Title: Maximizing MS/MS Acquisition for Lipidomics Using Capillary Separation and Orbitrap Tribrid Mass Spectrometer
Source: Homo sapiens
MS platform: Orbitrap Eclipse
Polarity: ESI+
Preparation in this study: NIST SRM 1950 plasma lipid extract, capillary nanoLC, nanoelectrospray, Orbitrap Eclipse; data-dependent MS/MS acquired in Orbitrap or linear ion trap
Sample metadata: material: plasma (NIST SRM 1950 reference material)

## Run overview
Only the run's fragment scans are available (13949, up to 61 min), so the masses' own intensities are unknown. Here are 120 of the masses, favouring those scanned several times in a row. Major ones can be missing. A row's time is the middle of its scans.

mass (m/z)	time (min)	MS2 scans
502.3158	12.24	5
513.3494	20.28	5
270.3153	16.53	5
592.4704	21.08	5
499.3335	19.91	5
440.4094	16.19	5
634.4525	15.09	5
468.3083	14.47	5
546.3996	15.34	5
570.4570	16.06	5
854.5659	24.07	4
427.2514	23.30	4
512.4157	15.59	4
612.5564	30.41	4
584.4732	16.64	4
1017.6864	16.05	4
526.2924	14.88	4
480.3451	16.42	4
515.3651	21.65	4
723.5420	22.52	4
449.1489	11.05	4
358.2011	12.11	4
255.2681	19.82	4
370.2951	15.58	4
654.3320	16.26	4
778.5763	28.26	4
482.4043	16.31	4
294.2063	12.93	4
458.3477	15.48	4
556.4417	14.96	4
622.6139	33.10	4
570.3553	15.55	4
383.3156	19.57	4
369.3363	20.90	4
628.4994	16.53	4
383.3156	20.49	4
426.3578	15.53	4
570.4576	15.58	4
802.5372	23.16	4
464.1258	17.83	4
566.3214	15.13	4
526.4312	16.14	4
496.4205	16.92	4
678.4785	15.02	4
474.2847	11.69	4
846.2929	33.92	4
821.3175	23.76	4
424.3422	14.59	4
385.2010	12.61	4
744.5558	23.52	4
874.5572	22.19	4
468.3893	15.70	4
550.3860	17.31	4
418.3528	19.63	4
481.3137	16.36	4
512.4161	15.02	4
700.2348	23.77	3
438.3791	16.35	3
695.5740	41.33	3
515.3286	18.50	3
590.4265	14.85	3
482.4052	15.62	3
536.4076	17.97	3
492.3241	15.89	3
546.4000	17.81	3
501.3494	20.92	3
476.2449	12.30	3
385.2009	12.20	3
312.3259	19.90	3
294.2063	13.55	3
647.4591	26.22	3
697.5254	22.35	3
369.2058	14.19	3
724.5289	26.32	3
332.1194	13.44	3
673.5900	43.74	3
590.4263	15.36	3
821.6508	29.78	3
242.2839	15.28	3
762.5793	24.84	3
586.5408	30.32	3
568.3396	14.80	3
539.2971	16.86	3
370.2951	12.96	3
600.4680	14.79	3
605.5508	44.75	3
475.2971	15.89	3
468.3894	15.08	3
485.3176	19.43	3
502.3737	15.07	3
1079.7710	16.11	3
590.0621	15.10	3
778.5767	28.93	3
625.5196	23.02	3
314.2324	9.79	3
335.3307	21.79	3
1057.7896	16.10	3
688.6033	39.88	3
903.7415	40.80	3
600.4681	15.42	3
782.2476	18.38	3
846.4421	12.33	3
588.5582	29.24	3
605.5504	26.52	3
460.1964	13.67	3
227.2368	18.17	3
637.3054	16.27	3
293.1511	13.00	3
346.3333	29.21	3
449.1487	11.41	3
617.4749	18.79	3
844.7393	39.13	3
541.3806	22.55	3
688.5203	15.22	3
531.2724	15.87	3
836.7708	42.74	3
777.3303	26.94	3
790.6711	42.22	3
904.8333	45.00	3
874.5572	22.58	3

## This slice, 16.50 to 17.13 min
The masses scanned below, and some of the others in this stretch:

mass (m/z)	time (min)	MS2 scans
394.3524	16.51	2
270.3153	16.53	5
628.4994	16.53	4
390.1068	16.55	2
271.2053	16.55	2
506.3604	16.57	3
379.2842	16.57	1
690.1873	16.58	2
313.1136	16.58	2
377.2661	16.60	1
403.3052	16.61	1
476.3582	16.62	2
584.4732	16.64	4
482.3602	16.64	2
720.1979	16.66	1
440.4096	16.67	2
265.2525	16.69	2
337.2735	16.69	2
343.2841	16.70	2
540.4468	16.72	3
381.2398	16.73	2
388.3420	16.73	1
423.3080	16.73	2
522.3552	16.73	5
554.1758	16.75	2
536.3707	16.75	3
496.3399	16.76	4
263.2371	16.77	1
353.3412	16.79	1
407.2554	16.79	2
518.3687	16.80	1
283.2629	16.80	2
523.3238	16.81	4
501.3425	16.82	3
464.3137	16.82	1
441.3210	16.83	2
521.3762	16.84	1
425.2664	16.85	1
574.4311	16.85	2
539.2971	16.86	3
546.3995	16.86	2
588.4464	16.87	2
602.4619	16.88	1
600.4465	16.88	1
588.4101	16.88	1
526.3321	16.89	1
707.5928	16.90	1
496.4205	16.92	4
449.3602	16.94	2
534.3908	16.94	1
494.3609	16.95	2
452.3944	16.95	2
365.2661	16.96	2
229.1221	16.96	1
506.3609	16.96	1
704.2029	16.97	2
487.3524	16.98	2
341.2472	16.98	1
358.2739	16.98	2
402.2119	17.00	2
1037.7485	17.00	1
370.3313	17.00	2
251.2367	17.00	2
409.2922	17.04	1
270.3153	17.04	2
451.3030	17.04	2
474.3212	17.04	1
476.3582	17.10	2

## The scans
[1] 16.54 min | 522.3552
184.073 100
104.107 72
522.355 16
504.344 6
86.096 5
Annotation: Lipid: LPC 18:1 (C26H52NO7P, [M+H]+).
Fragment ions: 86.096 C5H12N+; 104.107 C5H14NO+; 184.073 C5H15NO4P+; 504.344 C26H51NO6P+ loss of H2O; 522.355 precursor

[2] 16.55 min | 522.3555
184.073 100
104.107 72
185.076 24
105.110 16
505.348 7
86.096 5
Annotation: Fragments are those of a lysophosphatidylcholine. Mass fits LPC 18:1, C26H52NO7P, as [M+H]+.
Fragment ions: 86.096 C5H12N+; 104.107 C5H14NO+; 184.073 C5H15NO4P+

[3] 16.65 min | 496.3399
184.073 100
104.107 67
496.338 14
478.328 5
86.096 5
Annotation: LPC 16:0, C24H50NO7P, [M+H]+; lysophosphatidylcholine by its class-specific fragments. Branching and the place of the chain on the backbone are not determined.
Fragment ions: 86.096 C5H12N+; 104.107 C5H14NO+; 184.073 C5H15NO4P+; 478.328 C24H49NO6P+ loss of H2O; 496.338 precursor

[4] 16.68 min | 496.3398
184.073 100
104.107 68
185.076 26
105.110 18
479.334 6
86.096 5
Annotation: lysophosphatidylcholine; LPC 16:0; C24H50NO7P; [M+H]+. The spectrum gives chain length, not branching or attachment site.
Fragment ions: 86.096 C5H12N+; 104.107 C5H14NO+; 184.073 C5H15NO4P+

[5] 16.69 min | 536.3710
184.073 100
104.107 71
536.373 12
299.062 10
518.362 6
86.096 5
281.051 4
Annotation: Level 3: LPC 19:1 | C27H54NO7P | [M+H]+.
Fragment ions: 86.096 C5H12N+; 104.107 C5H14NO+; 184.073 C5H15NO4P+; 536.373 precursor

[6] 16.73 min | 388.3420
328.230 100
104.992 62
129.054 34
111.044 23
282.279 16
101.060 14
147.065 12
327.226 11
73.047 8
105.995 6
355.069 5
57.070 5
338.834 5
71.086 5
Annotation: Ion formula probably C22H46NO4+. This spectrum alone may not be enough to confirm it. Some main peaks are unassigned, so the spectrum may be mixed.

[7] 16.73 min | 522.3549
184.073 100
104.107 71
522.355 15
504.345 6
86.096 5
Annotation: [M+H]+ of LPC 18:1, C26H52NO7P (rule-based lipid annotation).
Fragment ions: 86.096 C5H12N+; 104.107 C5H14NO+; 184.073 C5H15NO4P+; 504.345 C26H51NO6P+ loss of H2O; 522.355 precursor

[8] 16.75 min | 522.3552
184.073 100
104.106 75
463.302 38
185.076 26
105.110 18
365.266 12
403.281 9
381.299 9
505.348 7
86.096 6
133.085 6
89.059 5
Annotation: Fragments are those of a lysophosphatidylcholine. Mass fits LPC 18:1, C26H52NO7P, as [M+H]+. The chain is known only by its carbons and double bonds.
Fragment ions: 86.096 C5H12N+; 104.106 C5H14NO+; 184.073 C5H15NO4P+; 381.299 C23H41O4+

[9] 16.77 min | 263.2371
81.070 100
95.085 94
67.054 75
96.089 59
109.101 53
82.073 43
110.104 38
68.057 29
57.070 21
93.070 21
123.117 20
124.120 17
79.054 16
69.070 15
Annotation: The ion is C18H31O+.
Fragment ions: 57.070 C4H9+; 67.054 C5H7+; 69.070 C5H9+; 79.054 C6H7+; 81.070 C6H9+; 93.070 C7H9+; 95.085 C7H11+; 109.101 C8H13+; 123.117 C9H15+

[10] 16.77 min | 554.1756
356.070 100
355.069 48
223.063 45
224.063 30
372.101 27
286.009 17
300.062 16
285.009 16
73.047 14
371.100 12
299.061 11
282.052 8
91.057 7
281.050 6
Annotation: Likely siloxane background ion.

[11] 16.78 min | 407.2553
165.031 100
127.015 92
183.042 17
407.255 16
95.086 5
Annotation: The ion is C20H40O6P+. Another ion of the same compound would help confirm this.
Fragment ions: 95.086 C7H11+; 127.015 C2H8O4P+; 165.031 C5H10O4P+; 183.042 C5H12O5P+; 407.255 precursor

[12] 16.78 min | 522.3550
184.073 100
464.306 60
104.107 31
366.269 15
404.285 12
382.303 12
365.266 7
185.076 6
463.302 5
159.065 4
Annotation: [M+H]+ of LPC 18:1, C26H52NO7P (rule-based lipid annotation).
Fragment ions: 104.107 C5H14NO+; 159.065 C7H11O4+; 184.073 C5H15NO4P+

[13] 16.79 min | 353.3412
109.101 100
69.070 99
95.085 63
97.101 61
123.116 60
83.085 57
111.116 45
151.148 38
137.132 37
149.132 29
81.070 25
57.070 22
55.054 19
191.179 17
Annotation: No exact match. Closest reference: FA 22:1 ([M+H]+ 339.3258), shifted by +14.0157 (+CH2). Likely C23H44O2, observed as [M+H]+. Reads as one more CH2 (methylated form or homolog). The scaffold is a hypothesis.
Fragment ions: 55.054 C4H7+; 57.070 C4H9+; 69.070 C5H9+; 81.070 C6H9+; 83.085 C6H11+; 95.085 C7H11+; 97.101 C7H13+; 109.101 C8H13+; 111.116 C8H15+; 123.116 C9H15+; 137.132 C10H17+; 149.132 C11H17+; 151.148 C11H19+; 191.179 C14H23+

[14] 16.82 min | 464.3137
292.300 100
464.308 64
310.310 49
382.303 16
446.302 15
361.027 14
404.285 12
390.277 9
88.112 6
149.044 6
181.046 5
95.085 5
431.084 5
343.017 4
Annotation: C23H46NO6P, [M+H]+: LPE O-18:2 or an isomer (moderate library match).
Fragment ions: 95.085 C7H11+; 292.300 C20H38N+; 310.310 C20H40NO+; 390.277 C20H41NO4P+ loss of C3H6O2; 446.302 C23H45NO5P+ loss of H2O; 464.308 precursor

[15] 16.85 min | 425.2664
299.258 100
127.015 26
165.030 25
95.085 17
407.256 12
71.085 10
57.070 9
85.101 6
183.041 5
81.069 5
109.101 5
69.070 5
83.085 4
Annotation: Likely formula C20H41O7P ([M+H]+, ion C20H42O7P+).
Structure candidates for C20H41O7P [M+H]+, most likely first: CCCCCCCCCCCCCCC(=O)OCC(O)COP(=O)(OC)OC (in silico) 14%; CCC(C)CCCCCCCCCCC(=O)OCC(O)COP(=O)(OC)OC 11%; COP(=O)(OC)OCC(O)COC(=O)CCCCCCCCCCCC(C)C 5%; something else 70%
Fragment ions: 57.070 C4H9+; 69.070 C5H9+; 71.085 C5H11+; 81.069 C6H9+; 83.085 C6H11+; 85.101 C6H13+; 95.085 C7H11+; 109.101 C8H13+; 127.015 C2H8O4P+; 165.030 C5H10O4P+; 183.041 C5H12O5P+; 299.258 C18H35O3+; 407.256 C20H40O6P+ loss of H2O

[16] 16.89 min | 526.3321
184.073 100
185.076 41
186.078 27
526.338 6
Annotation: Ion formula probably C25H53NO6PS+.
Fragment ions: 184.073 C5H15NO4P+

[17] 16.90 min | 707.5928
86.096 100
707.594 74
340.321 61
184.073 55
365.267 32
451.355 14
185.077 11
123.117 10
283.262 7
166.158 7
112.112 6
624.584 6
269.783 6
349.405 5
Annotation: Low-mass fragments fit 166.158 C11H20N+, 123.117 C9H15+, 112.112 C7H14N+, 86.096 C5H12N+.

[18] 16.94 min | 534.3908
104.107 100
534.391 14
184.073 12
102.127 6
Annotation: The ion is C28H57NO6P+.
Fragment ions: 102.127 C6H16N+; 104.107 C5H14NO+; 184.073 C5H15NO4P+; 534.391 precursor

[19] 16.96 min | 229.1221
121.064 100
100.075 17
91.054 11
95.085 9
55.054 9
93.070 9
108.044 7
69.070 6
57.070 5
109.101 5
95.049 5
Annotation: Likely formula C15H16O2 ([M+H]+, ion C15H17O2+).
Structure candidates for C15H16O2 [M+H]+, most likely first: COc1ccc(Cc2ccc(OC)cc2)cc1 19%; 4-[(4-hydroxy-3-methylphenyl)methyl]-2-methylphenol, Cc1cc(Cc2ccc(O)c(C)c2)ccc1O 11%; something else 70%
Fragment ions: 55.054 C4H7+; 57.070 C4H9+; 69.070 C5H9+; 91.054 C7H7+; 93.070 C7H9+; 95.049 C6H7O+; 95.085 C7H11+; 109.101 C8H13+; 121.064 C8H9O+

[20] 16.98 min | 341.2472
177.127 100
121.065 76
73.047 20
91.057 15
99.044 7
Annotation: Likely formula C23H32O2 ([M+H]+, ion C23H33O2+).
Structure candidates for C23H32O2 [M+H]+, most likely first: 2,2`-Methylenebis(6-tert-butyl-p-cresol), Cc1cc(Cc2cc(C)cc(C(C)(C)C)c2O)c(O)c(C(C)(C)C)c1 38%; Cc1cc(O)c(C(C)(C)C)cc1Cc1cc(C(C)(C)C)c(O)cc1C 16%; Cc1cc(Cc2cc(C)c(O)c(C(C)(C)C)c2)cc(C(C)(C)C)c1O 8%; Cc1ccc(O)c(C(C)(C)C)c1Cc1c(C)ccc(O)c1C(C)(C)C 6%; Cc1cc(Cc2cc(C)c(O)cc2C(C)(C)C)c(C(C)(C)C)cc1O 6%; something else 26%
Fragment ions: 99.044 C5H7O2+; 121.065 C8H9O+; 177.127 C12H17O+

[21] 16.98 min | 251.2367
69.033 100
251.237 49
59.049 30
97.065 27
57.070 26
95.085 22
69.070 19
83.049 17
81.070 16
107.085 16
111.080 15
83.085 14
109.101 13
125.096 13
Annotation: The ion is C17H31O+.
Fragment ions: 57.070 C4H9+; 59.049 C3H7O+; 69.033 C4H5O+; 69.070 C5H9+; 81.070 C6H9+; 83.049 C5H7O+; 83.085 C6H11+; 95.085 C7H11+; 97.065 C6H9O+; 107.085 C8H11+; 109.101 C8H13+; 111.080 C7H11O+; 125.096 C8H13O+; 251.237 precursor

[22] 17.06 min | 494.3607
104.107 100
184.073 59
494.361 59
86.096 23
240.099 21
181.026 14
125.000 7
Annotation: Likely formula C25H52NO6P ([M+H]+, ion C25H53NO6P+).
Fragment ions: 86.096 C5H12N+; 104.107 C5H14NO+; 125.000 C2H6O4P+; 181.026 C5H10O5P+; 184.073 C5H15NO4P+; 240.099 C8H19NO5P+; 494.361 precursor

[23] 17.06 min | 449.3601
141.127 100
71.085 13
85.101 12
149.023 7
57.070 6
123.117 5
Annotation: Likely formula C26H50O4 ([M+Na]+, ion C26H50NaO4+). Another ion of the same compound would help confirm this.
Fragment ions: 57.070 C4H9+; 71.085 C5H11+; 85.101 C6H13+; 123.117 C9H15+; 141.127 C9H17O+

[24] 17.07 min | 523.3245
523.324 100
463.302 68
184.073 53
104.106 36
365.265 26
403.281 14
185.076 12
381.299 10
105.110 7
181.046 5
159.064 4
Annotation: Precursor loses C2H4O2 to 463.302. Low-mass fragments fit 104.106 C5H14NO+.

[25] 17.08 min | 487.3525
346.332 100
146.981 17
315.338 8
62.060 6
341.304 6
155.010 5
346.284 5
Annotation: Precursor loses C2H8NO4P to 346.332. Low-mass fragments fit 62.060 C2H8NO+. Formula candidates: C29H47N2O4+, score 0.17.

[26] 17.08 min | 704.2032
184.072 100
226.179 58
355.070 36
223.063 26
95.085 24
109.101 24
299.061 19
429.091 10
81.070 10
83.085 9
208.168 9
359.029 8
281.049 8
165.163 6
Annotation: Low-mass fragments fit 165.163 C12H21+, 109.101 C8H13+, 95.085 C7H11+, 83.085 C6H11+, 81.070 C6H9+.

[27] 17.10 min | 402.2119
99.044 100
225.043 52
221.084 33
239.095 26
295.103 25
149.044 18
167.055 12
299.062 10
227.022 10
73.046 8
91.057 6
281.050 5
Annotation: Likely siloxane background ion.

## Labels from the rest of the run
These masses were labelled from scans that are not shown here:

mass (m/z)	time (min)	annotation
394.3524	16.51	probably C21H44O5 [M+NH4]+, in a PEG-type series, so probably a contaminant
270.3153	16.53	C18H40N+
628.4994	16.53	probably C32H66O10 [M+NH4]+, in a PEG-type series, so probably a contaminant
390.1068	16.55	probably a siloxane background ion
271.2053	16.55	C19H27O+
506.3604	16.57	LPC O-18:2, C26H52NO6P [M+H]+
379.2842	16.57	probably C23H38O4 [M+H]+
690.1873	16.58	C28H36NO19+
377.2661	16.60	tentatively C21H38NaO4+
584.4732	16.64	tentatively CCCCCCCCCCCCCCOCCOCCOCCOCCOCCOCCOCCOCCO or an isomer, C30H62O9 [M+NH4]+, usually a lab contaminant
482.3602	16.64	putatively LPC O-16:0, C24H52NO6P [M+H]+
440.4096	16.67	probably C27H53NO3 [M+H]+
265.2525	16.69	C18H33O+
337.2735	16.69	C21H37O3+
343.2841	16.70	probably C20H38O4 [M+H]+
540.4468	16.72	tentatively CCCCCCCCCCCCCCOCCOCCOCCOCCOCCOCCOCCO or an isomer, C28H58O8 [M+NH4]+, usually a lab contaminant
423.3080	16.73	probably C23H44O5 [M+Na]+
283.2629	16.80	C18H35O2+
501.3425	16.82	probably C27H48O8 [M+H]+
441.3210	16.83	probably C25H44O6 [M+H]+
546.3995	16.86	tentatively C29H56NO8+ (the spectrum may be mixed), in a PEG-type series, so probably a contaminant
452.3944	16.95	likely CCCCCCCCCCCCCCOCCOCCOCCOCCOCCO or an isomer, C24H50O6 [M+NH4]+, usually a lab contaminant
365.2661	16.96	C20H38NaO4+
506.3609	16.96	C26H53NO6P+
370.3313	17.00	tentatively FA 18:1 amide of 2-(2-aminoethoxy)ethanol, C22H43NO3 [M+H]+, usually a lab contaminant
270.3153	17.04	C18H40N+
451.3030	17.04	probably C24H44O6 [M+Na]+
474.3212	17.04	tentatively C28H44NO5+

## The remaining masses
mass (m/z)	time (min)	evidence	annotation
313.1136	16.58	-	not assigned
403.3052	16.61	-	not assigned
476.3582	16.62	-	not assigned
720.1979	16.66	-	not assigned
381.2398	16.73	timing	probably [M+K]+ of the molecule that gives 343.2841 (C20H38O4)
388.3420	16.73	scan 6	tentatively C22H46NO4+ (the spectrum may be mixed)
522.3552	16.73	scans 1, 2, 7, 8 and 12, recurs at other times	LPC 18:1, C26H52NO7P [M+H]+ (perhaps background, or a peak's tail)
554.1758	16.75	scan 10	probably a siloxane background ion
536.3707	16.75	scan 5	LPC 19:1, C27H54NO7P [M+H]+
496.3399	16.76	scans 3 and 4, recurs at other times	LPC 16:0, C24H50NO7P [M+H]+ (perhaps background, or a peak's tail)
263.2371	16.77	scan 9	C18H31O+
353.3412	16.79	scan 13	probably C23H44O2 [M+H]+
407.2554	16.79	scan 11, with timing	probably [M+H-H2O]+ of the molecule that gives 425.2664 (C20H41O7P)
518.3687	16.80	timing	probably [M+NH4]+ of the molecule that gives 501.3425 (C27H48O8)
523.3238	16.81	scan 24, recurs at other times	not assigned (perhaps background, or a peak's tail)
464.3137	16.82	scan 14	tentatively LPE O-18:2 or an isomer, C23H46NO6P [M+H]+
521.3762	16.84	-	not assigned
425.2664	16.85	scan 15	probably C20H41O7P [M+H]+
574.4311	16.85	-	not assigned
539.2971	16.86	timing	probably [M+K]+ of the molecule that gives 501.3425 (C27H48O8)
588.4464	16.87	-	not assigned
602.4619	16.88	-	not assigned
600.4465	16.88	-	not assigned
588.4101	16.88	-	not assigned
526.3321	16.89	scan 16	tentatively C25H53NO6PS+
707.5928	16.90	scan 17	not assigned
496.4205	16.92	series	probably a PEG-type polymer or detergent, in a series with steps of C2H4O
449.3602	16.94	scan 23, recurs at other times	probably C26H50O4 [M+Na]+ (perhaps background, or a peak's tail)
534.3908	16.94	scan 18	C28H57NO6P+
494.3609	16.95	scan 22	probably C25H52NO6P [M+H]+
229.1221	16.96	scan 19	probably C15H16O2 [M+H]+
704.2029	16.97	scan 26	not assigned
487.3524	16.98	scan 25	not assigned
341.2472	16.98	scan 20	probably C23H32O2 [M+H]+
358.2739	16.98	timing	probably [M+NH4]+ of the molecule that gives 341.2472 (C23H32O2)
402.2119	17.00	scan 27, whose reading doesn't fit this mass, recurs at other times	not assigned (perhaps background, or a peak's tail)
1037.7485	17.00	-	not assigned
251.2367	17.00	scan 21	C17H31O+
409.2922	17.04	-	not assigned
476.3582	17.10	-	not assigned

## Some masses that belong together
- At 16.70 min, 2 masses probably come from one molecule, C20H38O4: 343.2841 [M+H]+ and 381.2398 [M+K]+.
- At 16.82 min, 3 masses probably come from one molecule, C27H48O8: 501.3425 [M+H]+, 518.3687 [M+NH4]+ and 539.2971 [M+K]+.
- At 16.85 min, 2 masses probably come from one molecule, C20H41O7P: 425.2664 [M+H]+ and 407.2554 [M+H-H2O]+.
- At 16.98 min, 2 masses probably come from one molecule, C23H32O2: 341.2472 [M+H]+ and 358.2739 [M+NH4]+.